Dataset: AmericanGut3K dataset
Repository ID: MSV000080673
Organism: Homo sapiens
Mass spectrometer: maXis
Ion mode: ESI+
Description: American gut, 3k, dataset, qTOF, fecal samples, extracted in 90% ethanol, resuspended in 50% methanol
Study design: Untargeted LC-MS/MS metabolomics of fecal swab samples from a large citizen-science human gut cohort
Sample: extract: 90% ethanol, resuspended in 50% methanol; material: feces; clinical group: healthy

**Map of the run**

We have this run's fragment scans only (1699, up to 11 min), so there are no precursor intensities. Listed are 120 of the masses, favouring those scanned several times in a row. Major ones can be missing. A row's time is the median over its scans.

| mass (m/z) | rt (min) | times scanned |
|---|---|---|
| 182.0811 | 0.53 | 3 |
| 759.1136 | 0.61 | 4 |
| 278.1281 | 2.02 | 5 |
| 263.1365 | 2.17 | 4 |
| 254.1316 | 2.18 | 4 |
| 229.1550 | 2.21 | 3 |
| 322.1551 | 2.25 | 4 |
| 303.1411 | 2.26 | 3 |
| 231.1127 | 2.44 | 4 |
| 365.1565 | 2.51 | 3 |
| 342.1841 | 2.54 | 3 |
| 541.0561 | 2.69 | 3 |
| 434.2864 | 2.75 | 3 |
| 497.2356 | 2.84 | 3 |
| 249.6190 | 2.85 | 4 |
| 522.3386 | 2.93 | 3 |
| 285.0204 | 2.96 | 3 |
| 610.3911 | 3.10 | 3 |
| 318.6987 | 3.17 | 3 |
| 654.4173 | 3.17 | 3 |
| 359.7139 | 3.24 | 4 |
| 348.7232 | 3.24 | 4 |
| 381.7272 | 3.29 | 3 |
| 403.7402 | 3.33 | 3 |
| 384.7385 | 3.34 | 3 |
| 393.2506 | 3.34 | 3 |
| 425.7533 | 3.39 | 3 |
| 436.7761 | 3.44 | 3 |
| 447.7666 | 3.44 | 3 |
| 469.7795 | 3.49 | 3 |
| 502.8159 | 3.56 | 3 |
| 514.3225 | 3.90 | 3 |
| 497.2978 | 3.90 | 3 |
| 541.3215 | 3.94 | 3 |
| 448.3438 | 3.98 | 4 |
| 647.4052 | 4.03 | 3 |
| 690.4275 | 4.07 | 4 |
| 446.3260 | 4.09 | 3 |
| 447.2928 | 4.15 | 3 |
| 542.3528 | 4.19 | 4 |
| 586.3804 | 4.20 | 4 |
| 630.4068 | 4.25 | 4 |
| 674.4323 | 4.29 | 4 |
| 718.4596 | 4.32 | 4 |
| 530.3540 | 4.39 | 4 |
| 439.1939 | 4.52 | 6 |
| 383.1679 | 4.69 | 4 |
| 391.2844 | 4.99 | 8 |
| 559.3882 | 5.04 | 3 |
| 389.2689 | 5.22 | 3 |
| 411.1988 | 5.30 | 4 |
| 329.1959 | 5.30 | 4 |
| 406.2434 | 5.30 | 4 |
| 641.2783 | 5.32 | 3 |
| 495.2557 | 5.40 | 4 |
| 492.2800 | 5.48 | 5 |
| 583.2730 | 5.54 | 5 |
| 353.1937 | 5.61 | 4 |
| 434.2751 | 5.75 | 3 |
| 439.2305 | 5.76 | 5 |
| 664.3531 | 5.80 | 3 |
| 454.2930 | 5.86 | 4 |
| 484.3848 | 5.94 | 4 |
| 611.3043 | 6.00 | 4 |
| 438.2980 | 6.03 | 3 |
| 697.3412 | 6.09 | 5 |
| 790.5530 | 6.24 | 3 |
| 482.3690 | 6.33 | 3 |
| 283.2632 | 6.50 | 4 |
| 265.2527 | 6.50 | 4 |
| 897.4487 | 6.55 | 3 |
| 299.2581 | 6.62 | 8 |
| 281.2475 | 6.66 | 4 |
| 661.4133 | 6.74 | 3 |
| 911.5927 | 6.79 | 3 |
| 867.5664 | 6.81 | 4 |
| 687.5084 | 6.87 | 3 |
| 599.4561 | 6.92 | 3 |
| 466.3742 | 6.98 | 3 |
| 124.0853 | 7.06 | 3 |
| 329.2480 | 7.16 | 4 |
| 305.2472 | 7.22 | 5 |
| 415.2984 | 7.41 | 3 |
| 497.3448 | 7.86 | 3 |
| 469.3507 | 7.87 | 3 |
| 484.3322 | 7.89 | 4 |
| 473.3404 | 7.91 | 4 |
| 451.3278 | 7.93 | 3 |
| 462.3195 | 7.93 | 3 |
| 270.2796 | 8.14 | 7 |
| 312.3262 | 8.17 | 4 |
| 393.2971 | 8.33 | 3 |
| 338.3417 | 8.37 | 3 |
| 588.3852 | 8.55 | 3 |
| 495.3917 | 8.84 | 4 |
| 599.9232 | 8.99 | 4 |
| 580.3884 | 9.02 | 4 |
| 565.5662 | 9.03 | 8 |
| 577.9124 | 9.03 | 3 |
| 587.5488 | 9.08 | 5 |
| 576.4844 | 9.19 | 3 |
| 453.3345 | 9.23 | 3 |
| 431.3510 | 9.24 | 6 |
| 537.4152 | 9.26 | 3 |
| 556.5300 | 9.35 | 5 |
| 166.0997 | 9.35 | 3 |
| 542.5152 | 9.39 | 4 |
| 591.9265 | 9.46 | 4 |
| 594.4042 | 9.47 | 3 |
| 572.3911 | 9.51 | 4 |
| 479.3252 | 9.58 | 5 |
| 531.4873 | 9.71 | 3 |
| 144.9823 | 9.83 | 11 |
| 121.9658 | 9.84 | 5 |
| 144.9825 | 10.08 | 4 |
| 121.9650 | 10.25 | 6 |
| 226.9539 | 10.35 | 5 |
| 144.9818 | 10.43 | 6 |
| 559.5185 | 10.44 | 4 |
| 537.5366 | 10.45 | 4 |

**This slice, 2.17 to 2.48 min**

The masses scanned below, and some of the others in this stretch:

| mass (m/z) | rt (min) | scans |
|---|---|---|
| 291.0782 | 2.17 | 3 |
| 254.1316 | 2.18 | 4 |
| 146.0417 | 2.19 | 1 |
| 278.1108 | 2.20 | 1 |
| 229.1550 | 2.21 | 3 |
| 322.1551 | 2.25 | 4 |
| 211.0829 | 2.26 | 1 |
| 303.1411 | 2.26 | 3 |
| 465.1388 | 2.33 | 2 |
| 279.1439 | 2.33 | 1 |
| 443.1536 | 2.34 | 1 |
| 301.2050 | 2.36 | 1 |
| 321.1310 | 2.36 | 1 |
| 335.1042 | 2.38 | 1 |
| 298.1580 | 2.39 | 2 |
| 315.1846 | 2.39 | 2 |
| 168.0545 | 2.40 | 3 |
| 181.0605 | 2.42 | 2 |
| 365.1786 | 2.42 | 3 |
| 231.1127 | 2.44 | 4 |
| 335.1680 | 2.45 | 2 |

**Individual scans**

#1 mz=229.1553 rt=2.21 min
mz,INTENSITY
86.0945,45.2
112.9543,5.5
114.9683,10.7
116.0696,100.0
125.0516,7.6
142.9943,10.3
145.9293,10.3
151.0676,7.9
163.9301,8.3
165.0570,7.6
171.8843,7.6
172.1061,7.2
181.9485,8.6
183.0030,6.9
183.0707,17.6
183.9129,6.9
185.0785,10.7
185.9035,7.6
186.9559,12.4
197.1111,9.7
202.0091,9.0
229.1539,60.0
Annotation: Composition C11H21N2O3+; not identified further. A better scan would help confirm this.

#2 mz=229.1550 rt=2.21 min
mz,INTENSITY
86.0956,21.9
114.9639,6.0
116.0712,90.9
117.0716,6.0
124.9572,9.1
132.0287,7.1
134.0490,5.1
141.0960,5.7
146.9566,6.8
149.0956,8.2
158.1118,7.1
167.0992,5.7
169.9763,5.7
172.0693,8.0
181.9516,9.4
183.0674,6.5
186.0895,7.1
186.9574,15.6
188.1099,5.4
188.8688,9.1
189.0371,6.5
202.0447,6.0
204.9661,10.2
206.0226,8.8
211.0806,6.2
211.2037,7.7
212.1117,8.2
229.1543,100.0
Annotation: Ion C11H21N2O3+, likely [M+H]+ of C11H20N2O3; structure open. (p = 0.84). Class: Carboxylic acids and derivatives.
Fragment ions: m/z 229.1543 C11H21N2O3+ (precursor); m/z 149.0956 C10H13O+; m/z 116.0712 C5H10NO2+; m/z 86.0956 C5H12N+

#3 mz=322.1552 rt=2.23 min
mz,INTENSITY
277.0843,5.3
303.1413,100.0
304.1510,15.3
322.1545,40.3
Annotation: Tentative composition C19H20N3O2+.

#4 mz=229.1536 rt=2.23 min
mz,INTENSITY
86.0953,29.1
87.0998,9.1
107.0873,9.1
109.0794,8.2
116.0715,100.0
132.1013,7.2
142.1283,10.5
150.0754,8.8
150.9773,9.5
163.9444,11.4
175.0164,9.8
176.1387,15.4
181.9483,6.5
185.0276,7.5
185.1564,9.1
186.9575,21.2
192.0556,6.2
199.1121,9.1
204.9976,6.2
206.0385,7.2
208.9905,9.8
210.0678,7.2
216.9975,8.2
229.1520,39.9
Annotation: Ion C11H21N2O3+, likely [M+H]+ of C11H20N2O3; structure open. (p = 0.91). Class: Carboxylic acids and derivatives. A better scan would help confirm this.
Fragment ions: m/z 229.1520 C11H21N2O3+ (precursor); m/z 132.1013 C6H14NO2+ (loss of C5H7NO); m/z 116.0715 C5H10NO2+; m/z 86.0953 C5H12N+
Structure candidates for C11H20N2O3 [M+H]+, most likely first: H-Ile-Pro-OH, CCC(C)C(N)C(=O)N1CCCC1C(=O)O 0.17; Leucylproline, CC(C)CC(N)C(=O)N1CCCC1C(=O)O 0.13; something else 0.70

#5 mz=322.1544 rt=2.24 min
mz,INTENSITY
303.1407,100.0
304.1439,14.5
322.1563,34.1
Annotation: Tentative composition C19H20N3O2+. A better scan would help confirm this.

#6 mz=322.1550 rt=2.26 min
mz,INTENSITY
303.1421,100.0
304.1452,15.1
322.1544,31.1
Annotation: Tentative composition C19H20N3O2+. A better scan would help confirm this.

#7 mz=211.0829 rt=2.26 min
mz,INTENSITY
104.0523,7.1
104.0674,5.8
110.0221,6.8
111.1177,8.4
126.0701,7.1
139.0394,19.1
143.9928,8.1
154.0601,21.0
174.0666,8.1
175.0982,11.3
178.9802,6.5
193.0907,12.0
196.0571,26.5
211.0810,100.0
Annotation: Composition C8H11N4O3+; not identified further.

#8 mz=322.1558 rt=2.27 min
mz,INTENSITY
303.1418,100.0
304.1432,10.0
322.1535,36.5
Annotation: Tentative composition C19H20N3O2+. A better scan would help confirm this.

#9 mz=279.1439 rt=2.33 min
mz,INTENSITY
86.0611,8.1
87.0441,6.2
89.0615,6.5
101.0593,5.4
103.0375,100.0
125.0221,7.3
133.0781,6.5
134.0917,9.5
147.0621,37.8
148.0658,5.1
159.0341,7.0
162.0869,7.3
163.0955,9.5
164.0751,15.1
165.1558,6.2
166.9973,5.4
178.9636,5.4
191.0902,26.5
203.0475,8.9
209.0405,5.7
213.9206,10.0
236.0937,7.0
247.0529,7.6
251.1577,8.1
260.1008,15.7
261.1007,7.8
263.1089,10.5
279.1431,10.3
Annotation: Tentative composition C12H23O7+.

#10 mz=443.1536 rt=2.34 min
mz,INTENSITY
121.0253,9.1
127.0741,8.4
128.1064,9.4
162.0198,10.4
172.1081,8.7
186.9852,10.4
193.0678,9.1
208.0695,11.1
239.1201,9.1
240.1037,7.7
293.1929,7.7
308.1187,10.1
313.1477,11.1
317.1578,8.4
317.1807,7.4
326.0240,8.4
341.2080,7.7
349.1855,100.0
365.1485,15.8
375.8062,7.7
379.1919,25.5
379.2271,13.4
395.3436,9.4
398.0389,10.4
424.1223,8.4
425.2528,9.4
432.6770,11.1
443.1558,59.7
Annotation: Tentative composition C19H24N4NaO7+. This ion alone may not settle the call. Much of the strong signal is not assigned to this ion.

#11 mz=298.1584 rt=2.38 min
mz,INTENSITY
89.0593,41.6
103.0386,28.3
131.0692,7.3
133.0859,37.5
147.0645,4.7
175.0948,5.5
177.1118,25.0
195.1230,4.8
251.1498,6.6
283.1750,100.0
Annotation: Fragments with one fitting formula: 89.0593 C4H9O2+. Commonly read as 89.0593 (polyethylene glycol unit), though other structures fit.

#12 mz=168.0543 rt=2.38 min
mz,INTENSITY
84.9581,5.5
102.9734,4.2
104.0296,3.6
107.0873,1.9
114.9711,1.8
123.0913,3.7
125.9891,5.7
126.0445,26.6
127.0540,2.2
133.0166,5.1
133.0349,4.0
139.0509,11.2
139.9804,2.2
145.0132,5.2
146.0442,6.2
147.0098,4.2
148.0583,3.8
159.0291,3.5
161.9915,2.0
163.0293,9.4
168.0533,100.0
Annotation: Neutral losses: H2O + NH3 to 133.0166, C2H2O to 126.0445.

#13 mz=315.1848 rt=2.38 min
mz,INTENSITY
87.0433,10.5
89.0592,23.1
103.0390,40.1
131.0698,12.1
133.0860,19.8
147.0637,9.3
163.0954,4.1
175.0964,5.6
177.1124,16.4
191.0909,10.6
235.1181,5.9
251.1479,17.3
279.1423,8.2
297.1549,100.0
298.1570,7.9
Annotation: Probably not a sample metabolite as such: magnesium adduct ion, MgC15H31O3S+. (p = 0.50)

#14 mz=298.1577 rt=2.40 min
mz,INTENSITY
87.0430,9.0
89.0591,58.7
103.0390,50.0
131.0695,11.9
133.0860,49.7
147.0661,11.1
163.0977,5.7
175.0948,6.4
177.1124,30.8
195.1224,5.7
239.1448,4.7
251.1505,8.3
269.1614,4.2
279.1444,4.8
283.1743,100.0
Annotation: Fragments with one fitting formula: 89.0591 C4H9O2+, 87.0430 C4H7O2+. Commonly read as 89.0591 (polyethylene glycol unit), though other structures fit.

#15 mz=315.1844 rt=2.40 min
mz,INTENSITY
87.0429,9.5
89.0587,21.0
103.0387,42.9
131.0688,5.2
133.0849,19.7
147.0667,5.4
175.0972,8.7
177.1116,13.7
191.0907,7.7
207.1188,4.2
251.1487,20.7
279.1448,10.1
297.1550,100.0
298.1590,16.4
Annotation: Probably not a sample metabolite as such: magnesium adduct ion, MgC15H31O3S+. (p = 0.50)

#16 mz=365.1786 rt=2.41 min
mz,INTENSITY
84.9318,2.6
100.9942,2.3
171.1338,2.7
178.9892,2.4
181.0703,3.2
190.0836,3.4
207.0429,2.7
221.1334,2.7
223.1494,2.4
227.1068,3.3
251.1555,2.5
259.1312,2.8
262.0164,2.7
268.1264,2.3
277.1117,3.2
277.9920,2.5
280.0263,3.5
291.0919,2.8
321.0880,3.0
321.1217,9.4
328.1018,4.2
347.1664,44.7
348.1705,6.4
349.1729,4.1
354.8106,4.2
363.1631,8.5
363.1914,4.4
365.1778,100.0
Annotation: Tentatively Cc1ccc(C2C=C(c3ccc(F)cc3)Nc3nc(CCCO)nn32)cc1 (C21H21FN4O, [M+H]+). A better scan would help confirm this. (p = 0.51).
Fragment ions: m/z 365.1778 C21H22FN4O+ (precursor); m/z 347.1664 C21H20FN4+ (loss of H2O); m/z 291.0919 C18H12FN2O+ (loss of C3H10N2); m/z 277.1117 C18H14FN2+ (loss of C3H8N2O)
Structure candidates for C21H21FN4O [M+H]+, most likely first: Cc1ccc(C2C=C(c3ccc(F)cc3)Nc3nc(CCCO)nn32)cc1 0.51; something else 0.49

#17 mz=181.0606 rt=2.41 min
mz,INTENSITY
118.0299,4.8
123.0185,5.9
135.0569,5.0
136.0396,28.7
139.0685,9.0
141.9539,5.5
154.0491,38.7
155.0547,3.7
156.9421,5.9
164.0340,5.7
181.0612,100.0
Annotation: Ion C8H9N2O3+, likely [M+H]+ of C8H8N2O3; structure open. (p = 0.87).
Fragment ions: m/z 181.0612 C8H9N2O3+ (precursor); m/z 164.0340 C8H6NO3+ (loss of NH3); m/z 154.0491 C7H8NO3+ (loss of HCN); m/z 136.0396 C7H6NO2+ (loss of CH3NO); m/z 123.0185 C5H3N2O2+ (loss of C3H6O)
Structure candidates for C8H8N2O3 [M+H]+, most likely first: 6-carbamoyl-2-methylpyridine-3-carboxylic acid, Cc1nc(C(N)=O)ccc1C(=O)O 0.08; 2-(6-carbamoyl-2-pyridinyl)acetic acid, NC(=O)c1cccc(CC(=O)O)n1 0.04; something else 0.88

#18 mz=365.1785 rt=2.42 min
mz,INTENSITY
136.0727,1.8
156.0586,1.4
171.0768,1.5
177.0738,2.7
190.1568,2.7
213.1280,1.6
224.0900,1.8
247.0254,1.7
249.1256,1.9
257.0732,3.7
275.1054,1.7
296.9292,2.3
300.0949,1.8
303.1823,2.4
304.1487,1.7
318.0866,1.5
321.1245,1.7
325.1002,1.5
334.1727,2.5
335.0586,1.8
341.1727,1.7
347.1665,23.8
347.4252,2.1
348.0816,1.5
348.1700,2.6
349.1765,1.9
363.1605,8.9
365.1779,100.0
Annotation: Tentative composition C21H22FN4O+. A better scan would help confirm this.

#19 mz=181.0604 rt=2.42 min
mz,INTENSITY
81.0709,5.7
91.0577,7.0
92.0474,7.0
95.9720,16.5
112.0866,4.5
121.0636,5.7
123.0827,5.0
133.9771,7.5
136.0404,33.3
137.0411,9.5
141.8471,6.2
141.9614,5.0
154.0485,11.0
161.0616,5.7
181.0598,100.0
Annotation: Composition C8H9N2O3+; not identified further. A better scan would help confirm this.

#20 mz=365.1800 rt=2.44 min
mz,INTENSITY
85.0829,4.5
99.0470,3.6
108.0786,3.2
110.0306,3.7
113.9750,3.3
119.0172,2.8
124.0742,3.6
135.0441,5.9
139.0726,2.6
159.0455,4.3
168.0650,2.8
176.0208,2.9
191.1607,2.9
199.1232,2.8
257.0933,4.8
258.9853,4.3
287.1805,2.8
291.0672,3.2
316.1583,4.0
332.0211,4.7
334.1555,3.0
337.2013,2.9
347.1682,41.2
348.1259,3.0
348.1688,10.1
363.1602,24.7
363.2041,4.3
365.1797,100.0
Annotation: Tentative composition C15H26N4NaO5+. This ion alone may not settle the call.

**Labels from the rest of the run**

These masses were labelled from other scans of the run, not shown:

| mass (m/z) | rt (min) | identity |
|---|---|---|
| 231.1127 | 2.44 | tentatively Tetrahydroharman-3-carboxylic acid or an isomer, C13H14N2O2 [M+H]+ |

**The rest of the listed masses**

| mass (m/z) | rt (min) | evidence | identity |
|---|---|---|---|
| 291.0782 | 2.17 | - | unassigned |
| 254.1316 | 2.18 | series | likely an ethoxylated polymer, in a series with steps of C2H4O |
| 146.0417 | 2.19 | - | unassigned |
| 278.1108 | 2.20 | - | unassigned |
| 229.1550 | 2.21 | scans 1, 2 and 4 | probably C11H20N2O3 [M+H]+ |
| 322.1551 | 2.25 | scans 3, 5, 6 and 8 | tentatively C19H20N3O2+ |
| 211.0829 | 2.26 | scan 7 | probably C8H11N4O3+ |
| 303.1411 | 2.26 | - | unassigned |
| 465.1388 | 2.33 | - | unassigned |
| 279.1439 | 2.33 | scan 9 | tentatively C12H23O7+ |
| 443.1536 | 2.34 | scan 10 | tentatively C19H24N4NaO7+ (the spectrum may be mixed) |
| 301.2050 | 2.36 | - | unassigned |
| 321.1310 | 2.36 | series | likely an ethoxylated polymer, in a series with steps of C2H4O |
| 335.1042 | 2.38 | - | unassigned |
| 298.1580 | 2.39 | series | likely an ethoxylated polymer, in a series with steps of C2H4O |
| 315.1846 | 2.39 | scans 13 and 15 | probably a magnesium adduct ion, in a PEG-type series, so probably a contaminant |
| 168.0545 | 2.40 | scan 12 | unassigned |
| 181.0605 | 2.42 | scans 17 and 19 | probably C8H8N2O3 [M+H]+ |
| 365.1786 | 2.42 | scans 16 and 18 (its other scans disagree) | tentatively Cc1ccc(C2C=C(c3ccc(F)cc3)Nc3nc(CCCO)nn32)cc1, C21H21FN4O [M+H]+ |
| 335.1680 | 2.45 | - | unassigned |